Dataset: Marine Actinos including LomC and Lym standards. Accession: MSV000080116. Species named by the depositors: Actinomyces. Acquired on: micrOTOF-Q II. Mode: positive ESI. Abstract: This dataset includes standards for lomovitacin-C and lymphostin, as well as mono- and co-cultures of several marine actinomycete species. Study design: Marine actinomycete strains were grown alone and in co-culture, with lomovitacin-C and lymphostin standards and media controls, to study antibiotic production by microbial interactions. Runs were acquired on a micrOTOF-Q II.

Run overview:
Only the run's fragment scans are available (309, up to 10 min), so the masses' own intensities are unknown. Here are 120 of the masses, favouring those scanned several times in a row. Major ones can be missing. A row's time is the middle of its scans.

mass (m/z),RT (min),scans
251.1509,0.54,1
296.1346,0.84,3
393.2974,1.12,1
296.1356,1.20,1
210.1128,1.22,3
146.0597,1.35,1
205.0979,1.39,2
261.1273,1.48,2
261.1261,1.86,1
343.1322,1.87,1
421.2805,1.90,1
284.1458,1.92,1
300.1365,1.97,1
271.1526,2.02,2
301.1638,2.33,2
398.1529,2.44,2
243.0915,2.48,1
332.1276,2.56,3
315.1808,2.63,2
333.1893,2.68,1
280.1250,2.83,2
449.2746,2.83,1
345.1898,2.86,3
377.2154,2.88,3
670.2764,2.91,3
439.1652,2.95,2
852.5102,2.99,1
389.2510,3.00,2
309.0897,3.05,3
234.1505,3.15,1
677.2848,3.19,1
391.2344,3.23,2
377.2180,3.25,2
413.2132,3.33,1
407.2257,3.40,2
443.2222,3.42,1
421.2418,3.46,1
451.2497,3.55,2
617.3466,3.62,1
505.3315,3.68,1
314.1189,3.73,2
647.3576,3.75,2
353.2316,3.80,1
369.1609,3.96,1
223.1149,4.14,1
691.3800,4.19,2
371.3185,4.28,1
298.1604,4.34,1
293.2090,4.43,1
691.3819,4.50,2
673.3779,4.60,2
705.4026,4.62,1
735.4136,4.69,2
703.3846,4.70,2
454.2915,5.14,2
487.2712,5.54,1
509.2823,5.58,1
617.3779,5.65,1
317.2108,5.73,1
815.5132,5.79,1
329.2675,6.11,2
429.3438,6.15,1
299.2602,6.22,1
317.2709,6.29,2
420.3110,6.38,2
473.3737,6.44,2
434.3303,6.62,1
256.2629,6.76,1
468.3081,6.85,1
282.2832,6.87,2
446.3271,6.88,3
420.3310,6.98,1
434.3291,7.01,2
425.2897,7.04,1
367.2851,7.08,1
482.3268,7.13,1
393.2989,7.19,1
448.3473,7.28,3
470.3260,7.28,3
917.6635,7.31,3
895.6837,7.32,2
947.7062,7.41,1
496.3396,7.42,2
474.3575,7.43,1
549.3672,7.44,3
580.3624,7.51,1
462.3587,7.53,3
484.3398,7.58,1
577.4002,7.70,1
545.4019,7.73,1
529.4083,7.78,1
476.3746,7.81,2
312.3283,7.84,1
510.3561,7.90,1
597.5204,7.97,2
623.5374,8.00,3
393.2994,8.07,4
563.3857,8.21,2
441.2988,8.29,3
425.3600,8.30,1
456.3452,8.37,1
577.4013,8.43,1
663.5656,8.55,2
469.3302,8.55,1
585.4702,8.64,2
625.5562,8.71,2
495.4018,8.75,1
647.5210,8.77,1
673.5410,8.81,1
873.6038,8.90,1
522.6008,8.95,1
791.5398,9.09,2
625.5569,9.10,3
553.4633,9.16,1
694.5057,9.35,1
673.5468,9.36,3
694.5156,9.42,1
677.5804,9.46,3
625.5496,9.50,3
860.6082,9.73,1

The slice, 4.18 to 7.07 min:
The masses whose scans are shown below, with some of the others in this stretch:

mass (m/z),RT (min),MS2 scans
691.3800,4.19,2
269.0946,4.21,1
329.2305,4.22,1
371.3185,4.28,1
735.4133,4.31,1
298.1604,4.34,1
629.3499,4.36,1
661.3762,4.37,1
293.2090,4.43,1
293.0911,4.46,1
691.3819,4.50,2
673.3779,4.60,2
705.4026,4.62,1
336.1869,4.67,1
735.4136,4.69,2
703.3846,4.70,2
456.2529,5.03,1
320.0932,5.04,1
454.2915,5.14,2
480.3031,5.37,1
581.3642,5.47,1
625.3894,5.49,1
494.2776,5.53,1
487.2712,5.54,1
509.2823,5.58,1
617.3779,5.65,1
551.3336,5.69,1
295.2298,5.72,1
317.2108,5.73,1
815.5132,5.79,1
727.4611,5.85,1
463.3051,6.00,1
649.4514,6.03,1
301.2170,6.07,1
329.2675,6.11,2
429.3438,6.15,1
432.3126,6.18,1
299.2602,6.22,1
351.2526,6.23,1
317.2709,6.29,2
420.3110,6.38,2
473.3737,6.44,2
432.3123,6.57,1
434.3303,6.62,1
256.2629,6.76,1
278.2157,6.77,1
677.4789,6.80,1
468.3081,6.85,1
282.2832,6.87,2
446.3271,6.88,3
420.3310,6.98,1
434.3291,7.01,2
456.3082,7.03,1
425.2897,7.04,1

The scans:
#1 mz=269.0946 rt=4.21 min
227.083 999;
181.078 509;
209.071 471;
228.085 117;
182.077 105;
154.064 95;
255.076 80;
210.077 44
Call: Likely formula C15H12N2O3 ([M+H]+, ion C15H13N2O3+). Estimated probability 0.99. Likely class: Harmala alkaloids.
Annotated peaks:
  154.064 C11H8N+
  181.078 C12H9N2+ (C3H4O3 lost)
  209.071 C13H9N2O+ (C2H4O2 lost)
  227.083 C13H11N2O2+ (C2H2O lost)
  255.076 C14H11N2O3+ (CH2 lost)
Candidates for C15H12N2O3 [M+H]+, with the chance of each:
  COC(=O)c1cc2c([nH]c3ccccc32)c(C(C)=O)n1: 0.14
  COC(=O)c1cc2c([nH]c3ccccc32)c(C=CO)n1 (in silico): 0.09
  COC(=O)c1nc(C=O)c2[nH]c3ccccc3c2c1C: 0.06
  something else: 0.71

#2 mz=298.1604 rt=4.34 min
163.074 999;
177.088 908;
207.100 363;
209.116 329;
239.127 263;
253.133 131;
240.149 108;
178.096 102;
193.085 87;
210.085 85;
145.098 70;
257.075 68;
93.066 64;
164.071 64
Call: Candidate ion formulas, none certain: C14H24N3O2S+, score 0.09.

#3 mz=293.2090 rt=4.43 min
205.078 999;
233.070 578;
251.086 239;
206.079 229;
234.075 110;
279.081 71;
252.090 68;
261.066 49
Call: Ion formula probably C16H30NaO3+. Another ion of the same compound would help confirm this. Some main peaks are unassigned, so the spectrum may be mixed.

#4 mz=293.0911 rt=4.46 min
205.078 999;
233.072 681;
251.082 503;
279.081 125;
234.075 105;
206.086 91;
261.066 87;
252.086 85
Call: Likely formula C17H12N2O3 ([M+H]+, ion C17H13N2O3+). Estimated probability 0.96.
Annotated peaks:
  205.078 C14H9N2+ (C3H4O3 lost)
  233.072 C15H9N2O+ (C2H4O2 lost)
  251.082 C15H11N2O2+ (C2H2O lost)
  261.066 C16H9N2O2+ (CH4O lost)
Candidates for C17H12N2O3 [M+H]+, with the chance of each:
  Phaitanthrin e, COC(=O)c1c2ccccc2n2c(=O)c3ccccc3[nH]c12: 0.08
  COC(=O)c1cc(O)c2nccc3c2c1Nc1ccccc1-3 (in silico): 0.07
  COC(=O)c1cccc2c1[nH]c1c(=O)c3ccccc3[nH]c12: 0.06
  methyl 1-(furan-3-yl)-9H-pyrido[3,4-b]indole-3-carboxylate, COC(=O)c1cc2c([nH]c3ccccc32)c(-c2ccoc2)n1: 0.04
  something else: 0.75

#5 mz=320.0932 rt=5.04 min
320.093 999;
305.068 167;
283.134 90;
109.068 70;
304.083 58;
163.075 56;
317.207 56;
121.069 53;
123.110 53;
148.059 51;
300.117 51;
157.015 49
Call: Composition C19H14NO4+; not identified further. This scan alone may not settle the call.

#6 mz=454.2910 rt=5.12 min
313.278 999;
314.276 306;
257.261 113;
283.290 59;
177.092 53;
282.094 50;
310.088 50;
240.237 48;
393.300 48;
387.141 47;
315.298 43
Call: Composition C21H45NO7P+; not identified further. Estimated probability 0.95. Likely class: Glycerophospholipids. This scan alone may not settle the call.
Annotated peaks:
  177.092 C11H13O2+
  313.278 C19H37O3+

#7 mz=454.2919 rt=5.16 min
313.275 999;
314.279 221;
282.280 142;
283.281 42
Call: [M+H]+ of C21H44NO7P. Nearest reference: LPE 16:0; the fit is partial. Belongs to lysophosphatidylethanolamine.
Annotated peaks:
  282.280 C18H36NO+
  313.275 C19H37O3+

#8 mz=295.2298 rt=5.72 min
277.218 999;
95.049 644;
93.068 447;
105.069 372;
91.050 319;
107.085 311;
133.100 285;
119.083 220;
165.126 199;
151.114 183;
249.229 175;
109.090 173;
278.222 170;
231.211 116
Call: Likely formula C18H30O3 ([M+H]+, ion C18H31O3+). Estimated probability 0.77.
Annotated peaks:
  95.049 C6H7O+
  105.069 C8H9+
  107.085 C8H11+
  133.100 C10H13+
  165.126 C11H17O+
  231.211 C17H27+ (CH2O2 + H2O lost)
  277.218 C18H29O2+ (H2O lost)

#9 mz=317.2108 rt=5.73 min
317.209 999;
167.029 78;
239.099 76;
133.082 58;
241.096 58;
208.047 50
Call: Elutes with scan 8, and the two masses fit one molecule, C18H30O3, as [M+H]+ there and [M+Na]+ here. So this ion is probably C18H30NaO3+.

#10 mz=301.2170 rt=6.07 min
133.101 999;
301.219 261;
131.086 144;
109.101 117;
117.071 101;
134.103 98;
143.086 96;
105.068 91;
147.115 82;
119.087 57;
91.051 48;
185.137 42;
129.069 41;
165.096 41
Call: Composition C20H29O2+; not identified further. Estimated probability 1.00. Likely class: Prenol lipids.
Annotated peaks:
  105.068 C8H9+
  109.101 C8H13+
  117.071 C9H9+
  119.087 C9H11+
  129.069 C10H9+
  131.086 C10H11+
  133.101 C10H13+
  143.086 C11H11+
  147.115 C11H15+
  301.219 C20H29O2+ precursor

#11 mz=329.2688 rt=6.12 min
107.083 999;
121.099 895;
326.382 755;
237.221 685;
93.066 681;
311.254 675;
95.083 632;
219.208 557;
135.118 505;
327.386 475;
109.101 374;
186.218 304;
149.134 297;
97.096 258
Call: Composition C19H37O4+; not identified further. Some main peaks are unassigned, so the spectrum may be mixed.

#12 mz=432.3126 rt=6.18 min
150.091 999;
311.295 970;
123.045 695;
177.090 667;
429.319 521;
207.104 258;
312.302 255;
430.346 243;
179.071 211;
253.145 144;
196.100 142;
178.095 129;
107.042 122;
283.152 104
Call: Ion formula probably C26H42NO4+. Estimated probability 0.63.
Annotated peaks:
  123.045 C7H7O2+
  150.091 C9H12NO+
  177.090 C11H13O2+
  179.071 C10H11O3+
  207.104 C12H15O3+
  253.145 C14H21O4+
  311.295 C20H39O2+

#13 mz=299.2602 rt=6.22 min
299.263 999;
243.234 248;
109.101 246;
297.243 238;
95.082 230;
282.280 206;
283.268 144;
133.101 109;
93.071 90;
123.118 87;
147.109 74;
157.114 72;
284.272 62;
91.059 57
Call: Fragments with one fitting formula: 123.118 C9H15+, 93.071 C7H9+. Candidate ion formulas, none certain: C18H35O3+, score 0.38.

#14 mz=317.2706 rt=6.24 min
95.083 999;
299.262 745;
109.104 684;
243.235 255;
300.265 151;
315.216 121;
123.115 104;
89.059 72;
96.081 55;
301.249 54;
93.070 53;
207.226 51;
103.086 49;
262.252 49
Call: Composition C18H37O4+; not identified further. Some main peaks are unassigned, so the spectrum may be mixed.

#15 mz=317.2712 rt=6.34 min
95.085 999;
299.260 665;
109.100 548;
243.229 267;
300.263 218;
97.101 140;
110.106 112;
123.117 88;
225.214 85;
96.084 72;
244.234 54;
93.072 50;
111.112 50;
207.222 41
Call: Probably MG 15:0, C18H36O4, as [M+H]+. Estimated probability 0.81.
Annotated peaks:
  95.085 C7H11+
  97.101 C7H13+
  109.100 C8H13+
  123.117 C9H15+
  243.229 C15H31O2+ (C3H6O2 lost)
  299.260 C18H35O3+ (H2O lost)

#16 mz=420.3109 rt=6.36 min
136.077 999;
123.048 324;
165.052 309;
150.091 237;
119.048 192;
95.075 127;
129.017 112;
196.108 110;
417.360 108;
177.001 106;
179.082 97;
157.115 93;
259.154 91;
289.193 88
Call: [M+H]+ of C25H41NO4; probably Tyr-C16:0, CCCCCCCCCCCCCCCC(=O)NC(Cc1ccc(O)cc1)C(=O)O or a near isomer. Estimated probability 0.71. Likely class: Carboxylic acids and derivatives.
Annotated peaks:
  119.048 C8H7O+
  129.017 C5H5O4+
  136.077 C8H10NO+
  150.091 C9H12NO+
  289.193 C22H25+
Candidates for C25H41NO4 [M+H]+, with the chance of each:
  Tyr-C16:0, CCCCCCCCCCCCCCCC(=O)NC(Cc1ccc(O)cc1)C(=O)O: 0.31
  ethyl 3-(4-hydroxyphenyl)-2-(tetradecanoylamino)propanoate, CCCCCCCCCCCCCC(=O)NC(Cc1ccc(O)cc1)C(=O)OCC: 0.07
  something else: 0.62

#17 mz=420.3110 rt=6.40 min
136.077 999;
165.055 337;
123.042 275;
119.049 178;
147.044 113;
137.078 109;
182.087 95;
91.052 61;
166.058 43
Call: Neutral formula C25H41NO4 ([M+H]+); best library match Tyr-C16:0, SMILES CCCCCCCCCCCCCCCC(=O)NC(Cc1ccc(O)cc1)C(=O)O. Chain isomers are possible.
Annotated peaks:
  119.049 C8H7O+
  123.042 C7H7O2+
  136.077 C8H10NO+
  147.044 C9H7O2+
  165.055 C9H9O3+

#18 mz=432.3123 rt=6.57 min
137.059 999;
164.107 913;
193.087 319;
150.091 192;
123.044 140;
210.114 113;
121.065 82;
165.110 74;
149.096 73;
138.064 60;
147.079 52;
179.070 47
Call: Tentatively the lipid FA 17:1 amide of tyrosine (C26H41NO4, [M+H]+). Estimated probability 0.51.
Annotated peaks:
  121.065 C8H9O+
  123.044 C7H7O2+
  137.059 C8H9O2+
  147.079 C10H11O+
  149.096 C10H13O+
  150.091 C9H12NO+
  164.107 C10H14NO+
  179.070 C10H11O3+
  193.087 C11H13O3+
  210.114 C11H16NO3+

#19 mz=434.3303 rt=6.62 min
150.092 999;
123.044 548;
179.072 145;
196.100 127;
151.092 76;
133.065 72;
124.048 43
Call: Likely formula C26H43NO4 ([M+H]+, ion C26H44NO4+). Estimated probability 0.99. Likely class: Carboxylic acids and derivatives.
Annotated peaks:
  123.044 C7H7O2+
  133.065 C9H9O+
  150.092 C9H12NO+
Candidates for C26H43NO4 [M+H]+, with the chance of each:
  CCCCCCCCCCCCCCCC(=O)NC(C)(Cc1ccc(O)cc1)C(=O)O (in silico): 0.15
  2-(hexadecanoylamino)-3-(4-methoxyphenyl)propanoic acid, CCCCCCCCCCCCCCCC(=O)NC(Cc1ccc(OC)cc1)C(=O)O (in silico): 0.03
  something else: 0.82

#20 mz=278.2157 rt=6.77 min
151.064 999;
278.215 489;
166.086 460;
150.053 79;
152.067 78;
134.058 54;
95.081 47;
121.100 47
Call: Tentatively 2-Ethylhexyl 4-(dimethylamino)benzoate, CCCCC(CC)COC(=O)c1ccc(N(C)C)cc1 (C17H27NO2, [M+H]+). Estimated probability 0.67. Likely class: Benzene and substituted derivatives.
Annotated peaks:
  121.100 C9H13+
  150.053 C8H8NO2+
  166.086 C9H12NO2+
  278.215 C17H28NO2+ precursor
Candidates for C17H27NO2 [M+H]+, with the chance of each:
  2-Ethylhexyl 4-(dimethylamino)benzoate, CCCCC(CC)COC(=O)c1ccc(N(C)C)cc1: 0.67
  octyl 4-(dimethylamino)benzoate, CCCCCCCCOC(=O)c1ccc(N(C)C)cc1: 0.08
  something else: 0.25

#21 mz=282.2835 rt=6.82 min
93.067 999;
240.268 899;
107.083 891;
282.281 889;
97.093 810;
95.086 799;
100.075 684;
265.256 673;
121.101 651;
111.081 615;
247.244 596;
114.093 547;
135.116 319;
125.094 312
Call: Ion formula probably C18H36NO+. Estimated probability 0.82.
Annotated peaks:
  95.086 C7H11+
  100.075 C5H10NO+
  111.081 C7H11O+
  121.101 C9H13+
  135.116 C10H15+
  240.268 C16H34N+ (C2H2O lost)
  247.244 C18H31+ (H2O + NH3 lost)
  282.281 C18H36NO+ precursor

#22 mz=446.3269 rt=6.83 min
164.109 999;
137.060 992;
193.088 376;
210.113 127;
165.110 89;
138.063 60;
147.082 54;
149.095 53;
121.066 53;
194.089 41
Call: Ion formula probably C27H44NO4+. Estimated probability 0.76.
Annotated peaks:
  121.066 C8H9O+
  137.060 C8H9O2+
  147.082 C10H11O+
  149.095 C10H13O+
  164.109 C10H14NO+
  193.088 C11H13O3+
  210.113 C11H16NO3+

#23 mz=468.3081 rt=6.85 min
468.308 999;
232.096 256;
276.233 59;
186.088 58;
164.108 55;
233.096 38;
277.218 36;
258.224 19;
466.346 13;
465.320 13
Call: Ion formula probably C27H43NNaO4+. Another ion of the same compound would help confirm this. Estimated probability 0.73.
Annotated peaks:
  164.108 C10H14NO+
  186.088 C10H13NNaO+
  258.224 C18H28N+
  277.218 C18H29O2+
  468.308 C27H43NNaO4+ precursor

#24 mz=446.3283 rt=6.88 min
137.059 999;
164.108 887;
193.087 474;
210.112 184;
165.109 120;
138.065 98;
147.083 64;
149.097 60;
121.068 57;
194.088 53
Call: Ion formula probably C27H44NO4+. Estimated probability 0.76.
Annotated peaks:
  137.059 C8H9O2+
  149.097 C10H13O+
  164.108 C10H14NO+
  193.087 C11H13O3+
  210.112 C11H16NO3+

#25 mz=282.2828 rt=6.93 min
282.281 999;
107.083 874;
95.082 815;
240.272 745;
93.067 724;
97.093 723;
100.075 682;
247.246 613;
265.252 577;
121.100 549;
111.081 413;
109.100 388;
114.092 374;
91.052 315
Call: Composition C18H36NO+; not identified further.

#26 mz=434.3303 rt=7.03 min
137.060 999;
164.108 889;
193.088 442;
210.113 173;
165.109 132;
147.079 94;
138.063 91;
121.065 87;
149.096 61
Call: Likely formula C26H43NO4 ([M+H]+, ion C26H44NO4+). Estimated probability 0.93. Likely class: Carboxylic acids and derivatives.
Annotated peaks:
  121.065 C8H9O+
  137.060 C8H9O2+
  147.079 C10H11O+
  149.096 C10H13O+
  164.108 C10H14NO+
  210.113 C11H16NO3+
Candidates for C26H43NO4 [M+H]+, with the chance of each:
  CCCCCCCCCCCCCCC(=O)NC(C)(Cc1ccc(OC)cc1)C(=O)O (in silico): 0.13
  something else: 0.87

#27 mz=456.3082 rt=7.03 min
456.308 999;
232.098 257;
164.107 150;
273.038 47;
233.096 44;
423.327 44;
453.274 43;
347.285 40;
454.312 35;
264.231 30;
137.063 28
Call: Appears at about the same time as scan 26, and the two masses fit one molecule, C26H43NO4, as [M+H]+ there and [M+Na]+ here. That would make the ion C26H43NNaO4+.
Annotated peaks:
  164.107 C10H14NO+
  232.098 C13H14NO3+
  456.308 C26H43NNaO4+ precursor

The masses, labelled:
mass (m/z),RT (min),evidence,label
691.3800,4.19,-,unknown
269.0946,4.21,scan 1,probably C15H12N2O3 [M+H]+
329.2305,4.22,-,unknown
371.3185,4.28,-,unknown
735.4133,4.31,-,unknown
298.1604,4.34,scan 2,unknown
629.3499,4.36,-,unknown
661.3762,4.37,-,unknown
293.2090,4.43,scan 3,tentatively C16H30NaO3+ (the spectrum may be mixed)
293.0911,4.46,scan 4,probably C17H12N2O3 [M+H]+
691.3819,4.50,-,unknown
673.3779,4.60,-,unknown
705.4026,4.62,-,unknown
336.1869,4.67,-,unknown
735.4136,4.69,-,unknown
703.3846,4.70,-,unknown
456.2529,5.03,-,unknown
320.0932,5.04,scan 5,probably C19H14NO4+
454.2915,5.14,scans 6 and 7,"tentatively LPE 16:0 or an isomer, C21H44NO7P [M+H]+"
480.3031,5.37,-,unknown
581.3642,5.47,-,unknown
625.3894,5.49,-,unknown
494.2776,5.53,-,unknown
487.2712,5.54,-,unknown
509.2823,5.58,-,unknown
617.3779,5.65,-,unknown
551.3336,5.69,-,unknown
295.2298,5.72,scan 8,probably C18H30O3 [M+H]+
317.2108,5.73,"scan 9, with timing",probably [M+Na]+ of the molecule that gives 295.2298 (C18H30O3)
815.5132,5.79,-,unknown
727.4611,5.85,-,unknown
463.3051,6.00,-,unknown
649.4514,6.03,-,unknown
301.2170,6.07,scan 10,C20H29O2+
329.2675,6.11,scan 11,probably C19H37O4+ (the spectrum may be mixed)
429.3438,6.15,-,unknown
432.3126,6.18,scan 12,tentatively C26H42NO4+
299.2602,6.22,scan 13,unknown
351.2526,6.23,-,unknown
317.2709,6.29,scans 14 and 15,"likely MG 15:0, C18H36O4 [M+H]+"
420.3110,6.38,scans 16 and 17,"likely Tyr-C16:0 or an isomer, C25H41NO4 [M+H]+"
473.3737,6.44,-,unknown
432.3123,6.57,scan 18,"tentatively FA 17:1 amide of tyrosine, C26H41NO4 [M+H]+"
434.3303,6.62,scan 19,probably C26H43NO4 [M+H]+
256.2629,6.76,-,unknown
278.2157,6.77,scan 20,"tentatively 2-Ethylhexyl 4-(dimethylamino)benzoate, C17H27NO2 [M+H]+"
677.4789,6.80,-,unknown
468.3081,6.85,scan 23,tentatively C27H43NNaO4+
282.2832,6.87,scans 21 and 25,tentatively C18H36NO+
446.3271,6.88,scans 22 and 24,tentatively C27H44NO4+
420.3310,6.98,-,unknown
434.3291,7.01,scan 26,probably C26H43NO4 [M+H]+
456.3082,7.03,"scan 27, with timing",probably [M+Na]+ of the molecule that gives 434.3291 (C26H43NO4)
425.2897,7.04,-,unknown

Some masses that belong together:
- At 5.72 min, 2 masses probably come from one molecule, C18H30O3: 295.2298 [M+H]+ and 317.2108 [M+Na]+.
- At 7.01 min, 2 masses probably come from one molecule, C26H43NO4: 434.3291 [M+H]+ and 456.3082 [M+Na]+.